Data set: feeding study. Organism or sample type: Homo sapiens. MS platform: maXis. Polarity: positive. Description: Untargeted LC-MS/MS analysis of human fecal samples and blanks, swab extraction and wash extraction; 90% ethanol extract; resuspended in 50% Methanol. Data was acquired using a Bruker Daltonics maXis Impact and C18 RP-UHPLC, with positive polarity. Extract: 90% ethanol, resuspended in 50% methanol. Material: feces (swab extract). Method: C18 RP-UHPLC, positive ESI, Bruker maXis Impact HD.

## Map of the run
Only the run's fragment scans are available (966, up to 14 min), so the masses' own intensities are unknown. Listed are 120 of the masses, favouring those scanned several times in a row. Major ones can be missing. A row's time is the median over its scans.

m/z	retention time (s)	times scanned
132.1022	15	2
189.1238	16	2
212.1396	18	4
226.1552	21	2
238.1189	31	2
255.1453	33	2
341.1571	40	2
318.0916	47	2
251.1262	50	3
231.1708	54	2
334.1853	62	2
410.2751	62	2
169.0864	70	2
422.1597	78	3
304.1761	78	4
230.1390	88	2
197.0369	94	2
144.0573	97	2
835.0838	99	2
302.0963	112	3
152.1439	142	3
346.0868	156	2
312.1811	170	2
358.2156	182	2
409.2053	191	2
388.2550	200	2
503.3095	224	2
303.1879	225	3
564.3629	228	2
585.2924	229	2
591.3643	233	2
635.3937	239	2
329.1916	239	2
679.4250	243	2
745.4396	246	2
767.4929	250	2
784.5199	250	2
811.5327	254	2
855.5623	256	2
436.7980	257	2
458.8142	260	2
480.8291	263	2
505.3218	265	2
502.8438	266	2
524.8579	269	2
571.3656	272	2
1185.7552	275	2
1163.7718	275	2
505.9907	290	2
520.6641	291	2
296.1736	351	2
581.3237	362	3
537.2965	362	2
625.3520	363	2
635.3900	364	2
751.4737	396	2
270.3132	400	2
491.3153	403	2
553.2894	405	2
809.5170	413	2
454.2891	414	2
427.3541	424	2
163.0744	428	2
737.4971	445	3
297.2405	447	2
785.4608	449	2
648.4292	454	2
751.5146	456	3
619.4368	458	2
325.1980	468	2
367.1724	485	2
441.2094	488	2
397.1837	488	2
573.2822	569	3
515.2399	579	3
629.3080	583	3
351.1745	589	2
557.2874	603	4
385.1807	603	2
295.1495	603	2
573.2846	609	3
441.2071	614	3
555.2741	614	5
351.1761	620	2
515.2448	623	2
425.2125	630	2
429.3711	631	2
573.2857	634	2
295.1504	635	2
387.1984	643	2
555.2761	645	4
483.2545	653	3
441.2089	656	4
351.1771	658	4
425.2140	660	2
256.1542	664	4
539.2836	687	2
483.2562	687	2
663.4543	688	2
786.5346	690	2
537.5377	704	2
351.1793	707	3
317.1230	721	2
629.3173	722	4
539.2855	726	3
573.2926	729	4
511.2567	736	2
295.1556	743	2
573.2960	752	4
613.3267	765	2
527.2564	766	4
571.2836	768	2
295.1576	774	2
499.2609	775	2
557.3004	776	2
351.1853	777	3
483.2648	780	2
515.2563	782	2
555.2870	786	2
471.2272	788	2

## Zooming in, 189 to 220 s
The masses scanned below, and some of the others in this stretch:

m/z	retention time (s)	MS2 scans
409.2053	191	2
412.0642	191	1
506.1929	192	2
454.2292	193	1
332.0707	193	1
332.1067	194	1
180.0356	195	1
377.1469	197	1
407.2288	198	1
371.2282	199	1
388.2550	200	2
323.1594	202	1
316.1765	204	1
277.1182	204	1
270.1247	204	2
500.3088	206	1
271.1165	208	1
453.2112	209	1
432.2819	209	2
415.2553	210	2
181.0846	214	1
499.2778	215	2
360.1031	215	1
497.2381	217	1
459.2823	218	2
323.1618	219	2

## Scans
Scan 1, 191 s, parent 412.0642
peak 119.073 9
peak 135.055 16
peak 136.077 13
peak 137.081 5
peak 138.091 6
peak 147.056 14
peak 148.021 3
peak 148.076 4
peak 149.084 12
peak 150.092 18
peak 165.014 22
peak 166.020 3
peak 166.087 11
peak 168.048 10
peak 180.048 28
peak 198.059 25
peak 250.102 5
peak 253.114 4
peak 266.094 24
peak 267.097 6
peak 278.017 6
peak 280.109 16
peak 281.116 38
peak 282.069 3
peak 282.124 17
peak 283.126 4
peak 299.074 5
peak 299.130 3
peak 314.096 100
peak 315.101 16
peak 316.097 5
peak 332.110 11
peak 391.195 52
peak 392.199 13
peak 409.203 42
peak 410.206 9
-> Likely formula C16H17N3O6S2 ([M+H]+, ion C16H18N3O6S2+). Estimated probability 0.98.
Candidates for C16H17N3O6S2 [M+H]+, with the chance of each:
COc1c(C)cnc(CSc2nc3ccc(O)cc3[nH]2)c1COS(=O)(=O)O (in silico) 0.07
COc1c(COS(=O)(=O)O)cnc(CSc2nc3ccc(O)cc3[nH]2)c1C (in silico) 0.04
none of these 0.89
Assigned peaks:
m/z 332.110 C16H18N3O3S+ loss of SO3
m/z 314.096 C16H16N3O2S+ loss of H2O4S
m/z 281.116 C13H17N2O5+
m/z 280.109 C13H18N3O2S+
m/z 278.017 C9H12NO5S2+
m/z 266.094 C15H12N3O2+
m/z 198.059 C9H12NO2S+
m/z 180.048 C9H10NOS+
m/z 168.048 C8H10NOS+
m/z 166.087 C9H12NO2+
m/z 150.092 C9H12NO+
m/z 148.076 C9H10NO+
m/z 147.056 C8H7N2O+
m/z 138.091 C8H12NO+
m/z 136.077 C8H10NO+
m/z 135.055 C7H7N2O+

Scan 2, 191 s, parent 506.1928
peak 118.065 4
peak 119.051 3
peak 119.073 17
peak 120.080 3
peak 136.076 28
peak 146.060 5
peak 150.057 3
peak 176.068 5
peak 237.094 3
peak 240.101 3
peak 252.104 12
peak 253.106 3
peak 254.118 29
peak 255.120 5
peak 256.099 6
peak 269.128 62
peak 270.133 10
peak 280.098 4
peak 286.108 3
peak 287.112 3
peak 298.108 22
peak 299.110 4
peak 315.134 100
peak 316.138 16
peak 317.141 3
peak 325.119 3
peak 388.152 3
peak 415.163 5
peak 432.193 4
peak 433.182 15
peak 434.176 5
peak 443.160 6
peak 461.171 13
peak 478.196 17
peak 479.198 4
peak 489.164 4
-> Likely formula C27H27N3O7 ([M+H]+, ion C27H28N3O7+). Estimated probability 0.99. Class: Carboxylic acids and derivatives.
Candidates for C27H27N3O7 [M+H]+, with the chance of each:
NC1Cc2ccc(O)c(c2)Oc2ccc(cc2)CC(C(=O)O)NC(=O)C(Cc2ccc(O)cc2)NC1=O (in silico) 0.14
NC1Cc2ccc(cc2)Oc2cc(ccc2O)CC(C(=O)O)N=C(O)C(Cc2ccc(O)cc2)N=C1O (in silico) 0.03
none of these 0.83
Assigned peaks:
m/z 489.164 C27H25N2O7+ loss of NH3
m/z 478.196 C26H28N3O6+ loss of CO
m/z 461.171 C26H25N2O6+ loss of CH3NO
m/z 443.160 C26H23N2O5+ loss of CH5NO2
m/z 434.176 C24H24N3O5+ loss of C3H4O2
m/z 433.182 C25H25N2O5+ loss of C2H3NO2
m/z 432.193 C25H26N3O4+ loss of C2H2O3
m/z 315.134 C17H19N2O4+
m/z 298.108 C17H16NO4+
m/z 280.098 C17H14NO3+
m/z 269.128 C16H17N2O2+
m/z 256.099 C15H14NO3+
m/z 252.104 C16H14NO2+
m/z 176.068 C5H10N3O4+
m/z 146.060 C9H8NO+
m/z 136.076 C8H10NO+

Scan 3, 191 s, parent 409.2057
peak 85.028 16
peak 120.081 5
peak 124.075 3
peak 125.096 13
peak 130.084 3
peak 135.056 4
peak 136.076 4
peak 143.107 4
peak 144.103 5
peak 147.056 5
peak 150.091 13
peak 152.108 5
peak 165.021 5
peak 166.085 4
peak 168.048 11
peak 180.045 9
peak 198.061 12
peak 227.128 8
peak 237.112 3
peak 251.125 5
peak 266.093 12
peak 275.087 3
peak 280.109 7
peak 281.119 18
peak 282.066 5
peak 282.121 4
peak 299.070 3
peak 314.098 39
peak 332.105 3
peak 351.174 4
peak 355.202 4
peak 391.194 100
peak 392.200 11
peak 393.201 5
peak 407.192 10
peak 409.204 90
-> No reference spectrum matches. Ranked ion formulas (unconfirmed): C23H26FN4O2+ 0.67; C20H27F2N4O3+ 0.11. Top candidate: [M+H]+ of C23H25FN4O2. Assuming C23H26FN4O2+: fragments: 391.194 C23H24FN4O+, 282.066 C15H9FN3O2+, 281.119 C16H14FN4+, 280.109 C16H14N3O2+, 266.093 C15H12N3O2+, 251.125 C18H16F+, 168.048 C8H7FNO2+, 144.103 C7H14NO2+, 125.096 C8H13O+, 85.028 C4H5O2+. Precursor loses H2O to 391.194.

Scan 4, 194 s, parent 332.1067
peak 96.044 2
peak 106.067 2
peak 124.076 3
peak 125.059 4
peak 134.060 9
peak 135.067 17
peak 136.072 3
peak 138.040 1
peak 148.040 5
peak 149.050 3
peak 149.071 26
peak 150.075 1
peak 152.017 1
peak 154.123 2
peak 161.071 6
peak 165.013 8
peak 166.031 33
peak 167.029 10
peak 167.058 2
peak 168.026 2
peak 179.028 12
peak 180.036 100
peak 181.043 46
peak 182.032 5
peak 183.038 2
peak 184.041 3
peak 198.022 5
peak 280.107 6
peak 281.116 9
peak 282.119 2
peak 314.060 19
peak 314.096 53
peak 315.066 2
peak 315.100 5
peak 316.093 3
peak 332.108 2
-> Likely formula C16H17N3O3S ([M+H]+, ion C16H18N3O3S+). Estimated probability 0.96. Class: Benzimidazoles.
Candidates for C16H17N3O3S [M+H]+, with the chance of each:
COc1ccc2nc(SCc3[nH]cc(C)c(=O)c3CO)[nH]c2c1 (in silico) 0.16
COc1ccc2nc(S(=O)Cc3[nH]cc(C)c(=O)c3C)[nH]c2c1 0.05
none of these 0.79
Assigned peaks:
m/z 332.108 precursor
m/z 314.096 C16H16N3O2S+ loss of H2O
m/z 280.107 C16H14N3O2+
m/z 198.022 C8H8NO3S+
m/z 181.043 C8H9N2OS+
m/z 179.028 C8H7N2OS+
m/z 167.029 C7H7N2OS+
m/z 165.013 C7H5N2OS+
m/z 161.071 C9H9N2O+
m/z 149.071 C8H9N2O+
m/z 148.040 C8H6NO2+
m/z 134.060 C8H8NO+

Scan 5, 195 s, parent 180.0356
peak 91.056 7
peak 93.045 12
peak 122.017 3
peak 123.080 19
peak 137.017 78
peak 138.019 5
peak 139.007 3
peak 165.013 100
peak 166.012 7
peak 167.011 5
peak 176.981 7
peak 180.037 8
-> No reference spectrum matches. No confident formula.

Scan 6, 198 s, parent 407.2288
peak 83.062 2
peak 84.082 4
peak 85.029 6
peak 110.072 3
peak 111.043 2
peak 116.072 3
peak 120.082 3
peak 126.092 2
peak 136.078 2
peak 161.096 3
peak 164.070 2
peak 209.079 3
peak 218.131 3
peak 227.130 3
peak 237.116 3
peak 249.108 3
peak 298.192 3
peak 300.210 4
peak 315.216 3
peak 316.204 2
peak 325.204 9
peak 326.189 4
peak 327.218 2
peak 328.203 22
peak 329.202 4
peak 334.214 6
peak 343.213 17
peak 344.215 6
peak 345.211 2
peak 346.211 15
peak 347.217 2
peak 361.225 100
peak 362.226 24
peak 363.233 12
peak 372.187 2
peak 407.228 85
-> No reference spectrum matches. No confident formula. Precursor loses CH2O2 to 361.225, CH2O2 + H2O to 343.213. By mass alone: 85.029 C4H5O2+.

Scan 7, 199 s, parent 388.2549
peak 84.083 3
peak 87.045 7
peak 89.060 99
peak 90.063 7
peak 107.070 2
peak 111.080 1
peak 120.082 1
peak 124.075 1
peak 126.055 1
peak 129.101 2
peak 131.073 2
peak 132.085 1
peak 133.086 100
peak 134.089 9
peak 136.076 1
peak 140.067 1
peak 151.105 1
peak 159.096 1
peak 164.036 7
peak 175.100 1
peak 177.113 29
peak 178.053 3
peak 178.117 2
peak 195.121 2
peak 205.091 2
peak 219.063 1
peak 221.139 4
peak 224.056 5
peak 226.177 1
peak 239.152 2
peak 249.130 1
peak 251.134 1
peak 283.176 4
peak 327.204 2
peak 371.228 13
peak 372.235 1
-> [M+NH4]+ of C16H34O9, probably Octaethylene glycol, OCCOCCOCCOCCOCCOCCOCCOCCO. Estimated probability 0.87. Class: Organooxygen compounds.
Candidates for C16H34O9 [M+NH4]+, with the chance of each:
Octaethylene glycol, OCCOCCOCCOCCOCCOCCOCCOCCO 0.87
none of these 0.13
Assigned peaks:
m/z 371.228 C16H35O9+ loss of NH3
m/z 177.113 C8H17O4+ (piece *CCOCCOCCOCCO)
m/z 133.086 C6H13O3+ (piece *CCOCCOCCO)
m/z 89.060 C4H9O2+ (piece *CCOCCO)
m/z 87.045 C4H7O2+

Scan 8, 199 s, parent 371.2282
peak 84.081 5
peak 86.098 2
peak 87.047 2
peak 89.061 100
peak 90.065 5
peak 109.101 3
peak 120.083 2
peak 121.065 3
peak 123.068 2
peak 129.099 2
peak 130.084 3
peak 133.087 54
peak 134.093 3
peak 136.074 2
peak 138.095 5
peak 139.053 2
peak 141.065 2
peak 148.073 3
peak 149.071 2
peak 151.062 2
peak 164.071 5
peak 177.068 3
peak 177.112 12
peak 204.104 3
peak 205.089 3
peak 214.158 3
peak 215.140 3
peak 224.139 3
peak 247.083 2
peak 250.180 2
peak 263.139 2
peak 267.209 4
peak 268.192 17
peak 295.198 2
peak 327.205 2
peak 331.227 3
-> Appears at about the same time as scan 7, and the two masses fit one molecule, C16H34O9, as [M+NH4]+ there and [M+H]+ here. [M+H]+ of C16H34O9, probably Octaethylene glycol, OCCOCCOCCOCCOCCOCCOCCOCCO. Estimated probability 0.86.
Candidates for C16H34O9 [M+H]+, with the chance of each:
Octaethylene glycol, OCCOCCOCCOCCOCCOCCOCCOCCO 0.86
none of these 0.14
Assigned peaks:
m/z 177.112 C8H17O4+ (piece *CCOCCOCCOCCO)
m/z 133.087 C6H13O3+ (piece *CCOCCOCCO)
m/z 89.061 C4H9O2+ (piece *CCOCCO)

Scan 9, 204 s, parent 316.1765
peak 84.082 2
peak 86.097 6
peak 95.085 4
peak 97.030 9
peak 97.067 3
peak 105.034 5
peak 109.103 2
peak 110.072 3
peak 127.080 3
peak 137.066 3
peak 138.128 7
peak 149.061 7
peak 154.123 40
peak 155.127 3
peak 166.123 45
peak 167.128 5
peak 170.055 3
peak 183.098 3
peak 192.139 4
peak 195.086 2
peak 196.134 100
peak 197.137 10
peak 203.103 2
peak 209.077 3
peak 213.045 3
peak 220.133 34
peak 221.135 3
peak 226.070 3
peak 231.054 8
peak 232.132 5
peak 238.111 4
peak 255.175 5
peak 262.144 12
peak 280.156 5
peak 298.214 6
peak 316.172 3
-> Likely formula C15H25NO6 ([M+H]+, ion C15H26NO6+). Estimated probability 0.83.
Assigned peaks:
m/z 280.156 C15H22NO4+ loss of 2 H2O
m/z 262.144 C15H20NO3+ loss of 3 H2O
m/z 220.133 C13H18NO2+
m/z 196.134 C11H18NO2+
m/z 192.139 C12H18NO+
m/z 166.123 C10H16NO+
m/z 154.123 C9H16NO+
m/z 149.061 C9H9O2+
m/z 138.128 C9H16N+
m/z 105.034 C7H5O+
m/z 97.030 C5H5O2+
m/z 95.085 C7H11+
m/z 86.097 C5H12N+

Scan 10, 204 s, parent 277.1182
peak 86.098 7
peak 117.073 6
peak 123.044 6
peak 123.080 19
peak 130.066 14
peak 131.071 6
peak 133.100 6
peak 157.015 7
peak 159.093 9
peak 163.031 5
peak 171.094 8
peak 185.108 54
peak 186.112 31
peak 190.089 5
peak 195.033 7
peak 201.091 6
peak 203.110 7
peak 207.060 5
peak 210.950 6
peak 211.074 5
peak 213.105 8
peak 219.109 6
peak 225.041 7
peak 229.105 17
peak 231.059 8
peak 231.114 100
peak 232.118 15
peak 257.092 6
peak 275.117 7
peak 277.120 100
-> Likely formula C14H16N2O4 ([M+H]+, ion C14H17N2O4+). Estimated probability 0.77.
Assigned peaks:
m/z 231.114 C13H15N2O2+ loss of CH2O2
m/z 213.105 C13H13N2O+ loss of CH2O2 + H2O
m/z 211.074 C9H11N2O4+ loss of C5H6
m/z 201.091 C13H13O2+ loss of CH4N2O2
m/z 190.089 C11H12NO2+ loss of C3H5NO2
m/z 185.108 C12H13N2+ loss of C2H4O4
m/z 171.094 C11H11N2+
m/z 159.093 C10H11N2+
m/z 130.066 C9H8N+
m/z 123.080 C8H11O+
m/z 123.044 C7H7O2+
m/z 86.098 C5H12N+

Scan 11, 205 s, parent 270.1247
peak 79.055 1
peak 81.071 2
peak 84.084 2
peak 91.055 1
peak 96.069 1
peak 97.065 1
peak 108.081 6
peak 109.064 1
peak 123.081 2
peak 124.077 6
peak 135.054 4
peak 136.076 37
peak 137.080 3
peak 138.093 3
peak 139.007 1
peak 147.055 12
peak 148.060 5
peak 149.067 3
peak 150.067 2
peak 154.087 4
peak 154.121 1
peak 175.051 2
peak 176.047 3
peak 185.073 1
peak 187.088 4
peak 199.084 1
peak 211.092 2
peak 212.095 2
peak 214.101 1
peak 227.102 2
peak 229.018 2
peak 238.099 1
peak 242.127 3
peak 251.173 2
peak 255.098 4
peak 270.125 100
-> Likely formula C15H15N3O2 ([M+H]+, ion C15H16N3O2+). Estimated probability 0.95. Class: Benzimidazoles.
Candidates for C15H15N3O2 [M+H]+, with the chance of each:
Cc1c[nH]c(Cc2nc3ccc(O)cc3[nH]2)c(C)c1=O (in silico) 0.19
none of these 0.81
Assigned peaks:
m/z 270.125 precursor
m/z 242.127 C14H16N3O+ loss of CO
m/z 187.088 C11H11N2O+ loss of C4H5NO
m/z 176.047 C8H6N3O2+ loss of C7H10
m/z 175.051 C9H7N2O2+ loss of C6H9N
m/z 154.087 C8H12NO2+
m/z 150.067 C7H8N3O+
m/z 147.055 C8H7N2O+
m/z 138.093 C8H12NO+
m/z 136.076 C8H10NO+
m/z 135.054 C7H7N2O+
m/z 124.077 C7H10NO+
m/z 123.081 C8H11O+
m/z 108.081 C7H10N+
m/z 81.071 C6H9+

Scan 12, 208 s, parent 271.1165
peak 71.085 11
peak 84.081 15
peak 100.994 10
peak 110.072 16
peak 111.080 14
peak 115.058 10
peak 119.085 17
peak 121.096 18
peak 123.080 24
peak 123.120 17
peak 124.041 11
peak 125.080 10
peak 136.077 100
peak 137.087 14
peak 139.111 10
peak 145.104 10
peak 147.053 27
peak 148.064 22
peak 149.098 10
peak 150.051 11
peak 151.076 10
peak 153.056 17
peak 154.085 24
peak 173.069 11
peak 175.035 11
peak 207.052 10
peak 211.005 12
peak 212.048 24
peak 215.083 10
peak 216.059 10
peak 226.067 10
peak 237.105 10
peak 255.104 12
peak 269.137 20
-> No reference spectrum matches. No confident formula. By mass alone: 84.081 C5H10N+, 71.085 C5H11+.

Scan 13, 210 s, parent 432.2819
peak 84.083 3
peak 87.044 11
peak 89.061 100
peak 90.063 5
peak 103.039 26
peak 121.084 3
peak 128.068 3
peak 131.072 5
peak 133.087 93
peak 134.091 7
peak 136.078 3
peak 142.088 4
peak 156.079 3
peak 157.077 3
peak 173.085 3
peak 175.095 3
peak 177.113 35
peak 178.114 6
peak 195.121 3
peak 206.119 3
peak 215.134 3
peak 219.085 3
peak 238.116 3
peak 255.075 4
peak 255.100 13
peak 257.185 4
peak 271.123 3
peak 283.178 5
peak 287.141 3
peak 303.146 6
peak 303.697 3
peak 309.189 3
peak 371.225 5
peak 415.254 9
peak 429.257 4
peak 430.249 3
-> [M+NH4]+ of C18H38O10, probably Nonaethylene glycol, OCCOCCOCCOCCOCCOCCOCCOCCOCCO. Estimated probability 0.83. Class: Organooxygen compounds.
Candidates for C18H38O10 [M+NH4]+, with the chance of each:
Nonaethylene glycol, OCCOCCOCCOCCOCCOCCOCCOCCOCCO 0.83
none of these 0.17
Assigned peaks:
m/z 415.254 C18H39O10+ loss of NH3
m/z 371.225 C16H35O9+ (piece *OCCOCCOCCOCCOCCOCCOCCOCCO)
m/z 283.178 C12H27O7+ (piece *OCCOCCOCCOCCOCCOCCO)
m/z 177.113 C8H17O4+ (piece *CCOCCOCCOCCO)
m/z 133.087 C6H13O3+ (piece *CCOCCOCCO)
m/z 131.072 C6H11O3+
m/z 103.039 C4H7O3+
m/z 89.061 C4H9O2+ (piece *CCOCCO)
m/z 87.044 C4H7O2+

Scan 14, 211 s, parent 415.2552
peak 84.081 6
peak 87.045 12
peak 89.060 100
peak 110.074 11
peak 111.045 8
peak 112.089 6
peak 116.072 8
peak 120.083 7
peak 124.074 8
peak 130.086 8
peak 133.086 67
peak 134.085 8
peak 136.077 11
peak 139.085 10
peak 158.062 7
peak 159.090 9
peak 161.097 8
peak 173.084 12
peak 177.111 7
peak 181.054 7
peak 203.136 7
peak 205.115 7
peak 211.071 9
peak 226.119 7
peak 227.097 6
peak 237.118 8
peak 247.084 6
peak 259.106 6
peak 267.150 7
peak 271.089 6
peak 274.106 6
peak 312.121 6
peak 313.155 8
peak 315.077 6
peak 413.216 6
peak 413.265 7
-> Comes out with scan 13, and the two masses fit one molecule, C18H38O10, as [M+NH4]+ there and [M+H]+ here. [M+H]+ of C18H38O10, probably Nonaethylene glycol, OCCOCCOCCOCCOCCOCCOCCOCCOCCO. Estimated probability 0.90. Class: Organooxygen compounds. This scan alone may not settle the call.
Candidates for C18H38O10 [M+H]+, with the chance of each:
Nonaethylene glycol, OCCOCCOCCOCCOCCOCCOCCOCCOCCO 0.90
none of these 0.10
Assigned peaks:
m/z 259.106 C8H19O9+
m/z 177.111 C8H17O4+ (piece *CCOCCOCCOCCO)
m/z 161.097 C11H13O+
m/z 133.086 C6H13O3+ (piece *CCOCCOCCO)
m/z 111.045 C6H7O2+
m/z 89.060 C4H9O2+ (piece *CCOCCO)
m/z 87.045 C4H7O2+

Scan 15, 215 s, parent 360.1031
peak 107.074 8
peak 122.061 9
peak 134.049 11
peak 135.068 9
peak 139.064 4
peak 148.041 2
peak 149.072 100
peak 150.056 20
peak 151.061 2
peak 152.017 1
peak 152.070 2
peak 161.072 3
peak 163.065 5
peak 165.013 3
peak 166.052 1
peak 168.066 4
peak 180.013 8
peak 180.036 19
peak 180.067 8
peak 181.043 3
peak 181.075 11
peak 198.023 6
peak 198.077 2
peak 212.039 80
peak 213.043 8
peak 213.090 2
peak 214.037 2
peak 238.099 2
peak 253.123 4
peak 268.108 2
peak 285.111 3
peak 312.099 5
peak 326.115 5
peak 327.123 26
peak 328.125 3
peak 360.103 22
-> Level 2: Omeprazole sulfide 5-carboxylic acid | C17H17N3O4S | [M+H]+ | Cc1c(CSc2nc3cc(OC)ccc3[nH]2)ncc(C(=O)O)c1OC.
Assigned peaks:
m/z 360.103 precursor
m/z 326.115 C17H16N3O4+ loss of H2S
m/z 312.099 C16H14N3O4+ loss of CH4S
m/z 268.108 C15H14N3O2+ loss of C2H4O2S
m/z 212.039 C9H10NO3S+ (piece *SCc1ncc(C(=O)O)c(OC)c1C)
m/z 180.067 C9H10NO3+ (piece *Cc1ncc(C(=O)O)c(OC)c1C)
m/z 165.013 C7H5N2OS+
m/z 161.072 C9H9N2O+
m/z 150.056 C8H8NO2+
m/z 149.072 C8H9N2O+ (piece *c1nc2cc(OC)ccc2[nH]1)
m/z 122.061 C7H8NO+

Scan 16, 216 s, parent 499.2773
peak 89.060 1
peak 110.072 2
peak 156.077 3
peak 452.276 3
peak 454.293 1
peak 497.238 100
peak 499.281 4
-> Ion formula probably C22H43O12+. This scan alone may not settle the call. Much of the strong signal is not assigned to this ion.

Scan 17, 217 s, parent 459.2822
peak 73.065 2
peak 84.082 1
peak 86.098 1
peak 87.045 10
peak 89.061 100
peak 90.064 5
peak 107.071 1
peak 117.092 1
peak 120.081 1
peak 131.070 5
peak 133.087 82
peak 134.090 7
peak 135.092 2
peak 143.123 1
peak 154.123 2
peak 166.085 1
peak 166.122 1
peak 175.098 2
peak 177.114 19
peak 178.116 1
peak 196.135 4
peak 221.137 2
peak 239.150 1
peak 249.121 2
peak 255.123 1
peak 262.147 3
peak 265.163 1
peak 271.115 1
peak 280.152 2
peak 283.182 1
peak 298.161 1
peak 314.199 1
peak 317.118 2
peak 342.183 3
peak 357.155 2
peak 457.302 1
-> Tentative: decaethylene glycol (C20H42O11, [M+H]+), OCCOCCOCCOCCOCCOCCOCCOCCOCCOCCO, or a close isomer. Class: Organic oxygen compounds > Organooxygen compounds.
Assigned peaks:
m/z 265.163 C12H25O6+
m/z 239.150 C10H23O6+
m/z 221.137 C10H21O5+
m/z 177.114 C8H17O4+
m/z 175.098 C8H15O4+
m/z 133.087 C6H13O3+
m/z 131.070 C6H11O3+
m/z 117.092 C6H13O2+
m/z 107.071 C4H11O3+
m/z 89.061 C4H9O2+
m/z 87.045 C4H7O2+

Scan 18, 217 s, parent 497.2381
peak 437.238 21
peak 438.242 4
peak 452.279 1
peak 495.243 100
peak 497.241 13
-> Appears at about the same time as scan 17, and together they fit one molecule, C20H42O11, as [M+H]+ there and [M+K]+ here. The ion is then C20H42KO11+.

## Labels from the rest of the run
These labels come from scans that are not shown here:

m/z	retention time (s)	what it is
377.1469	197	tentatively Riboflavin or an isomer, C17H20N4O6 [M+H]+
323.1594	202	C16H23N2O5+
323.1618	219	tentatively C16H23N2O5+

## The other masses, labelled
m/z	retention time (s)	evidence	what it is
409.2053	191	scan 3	unknown
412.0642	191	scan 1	probably C16H17N3O6S2 [M+H]+
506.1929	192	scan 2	probably C27H27N3O7 [M+H]+
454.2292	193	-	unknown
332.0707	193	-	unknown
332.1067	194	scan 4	probably C16H17N3O3S [M+H]+
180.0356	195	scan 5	unknown
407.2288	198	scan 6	unknown
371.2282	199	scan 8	likely Octaethylene glycol, C16H34O9 [M+H]+, usually a lab contaminant
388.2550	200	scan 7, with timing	probably [M+NH4]+ of the molecule that gives 371.2282 (likely Octaethylene glycol), usually a lab contaminant
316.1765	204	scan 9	probably C15H25NO6 [M+H]+
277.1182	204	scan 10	probably C14H16N2O4 [M+H]+
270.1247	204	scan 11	probably C15H15N3O2 [M+H]+
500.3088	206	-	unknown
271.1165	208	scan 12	unknown
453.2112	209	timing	probably [M+K]+ of the molecule that gives 415.2553 (likely Nonaethylene glycol), usually a lab contaminant
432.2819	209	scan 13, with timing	probably [M+NH4]+ of the molecule that gives 415.2553 (likely Nonaethylene glycol), usually a lab contaminant
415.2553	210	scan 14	likely Nonaethylene glycol, C18H38O10 [M+H]+, usually a lab contaminant
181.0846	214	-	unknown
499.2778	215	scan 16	tentatively C22H43O12+ (the spectrum may be mixed)
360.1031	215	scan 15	putatively Omeprazole sulfide 5-carboxylic acid, C17H17N3O4S [M+H]+
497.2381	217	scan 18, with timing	probably [M+K]+ of the molecule that gives 459.2823 (tentatively decaethylene glycol or an isomer), usually a lab contaminant
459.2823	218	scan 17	tentatively decaethylene glycol or an isomer, C20H42O11 [M+H]+, usually a lab contaminant

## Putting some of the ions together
- At 199 s, 2 masses probably come from one molecule, likely Octaethylene glycol (C16H34O9), usually a lab contaminant: 371.2282 [M+H]+ and 388.2550 [M+NH4]+.
- At 210 s, 3 masses probably come from one molecule, likely Nonaethylene glycol (C18H38O10), usually a lab contaminant: 415.2553 [M+H]+, 432.2819 [M+NH4]+ and 453.2112 [M+K]+.
- At 218 s, 2 masses probably come from one molecule, tentatively decaethylene glycol or an isomer (C20H42O11), usually a lab contaminant: 459.2823 [M+H]+ and 497.2381 [M+K]+.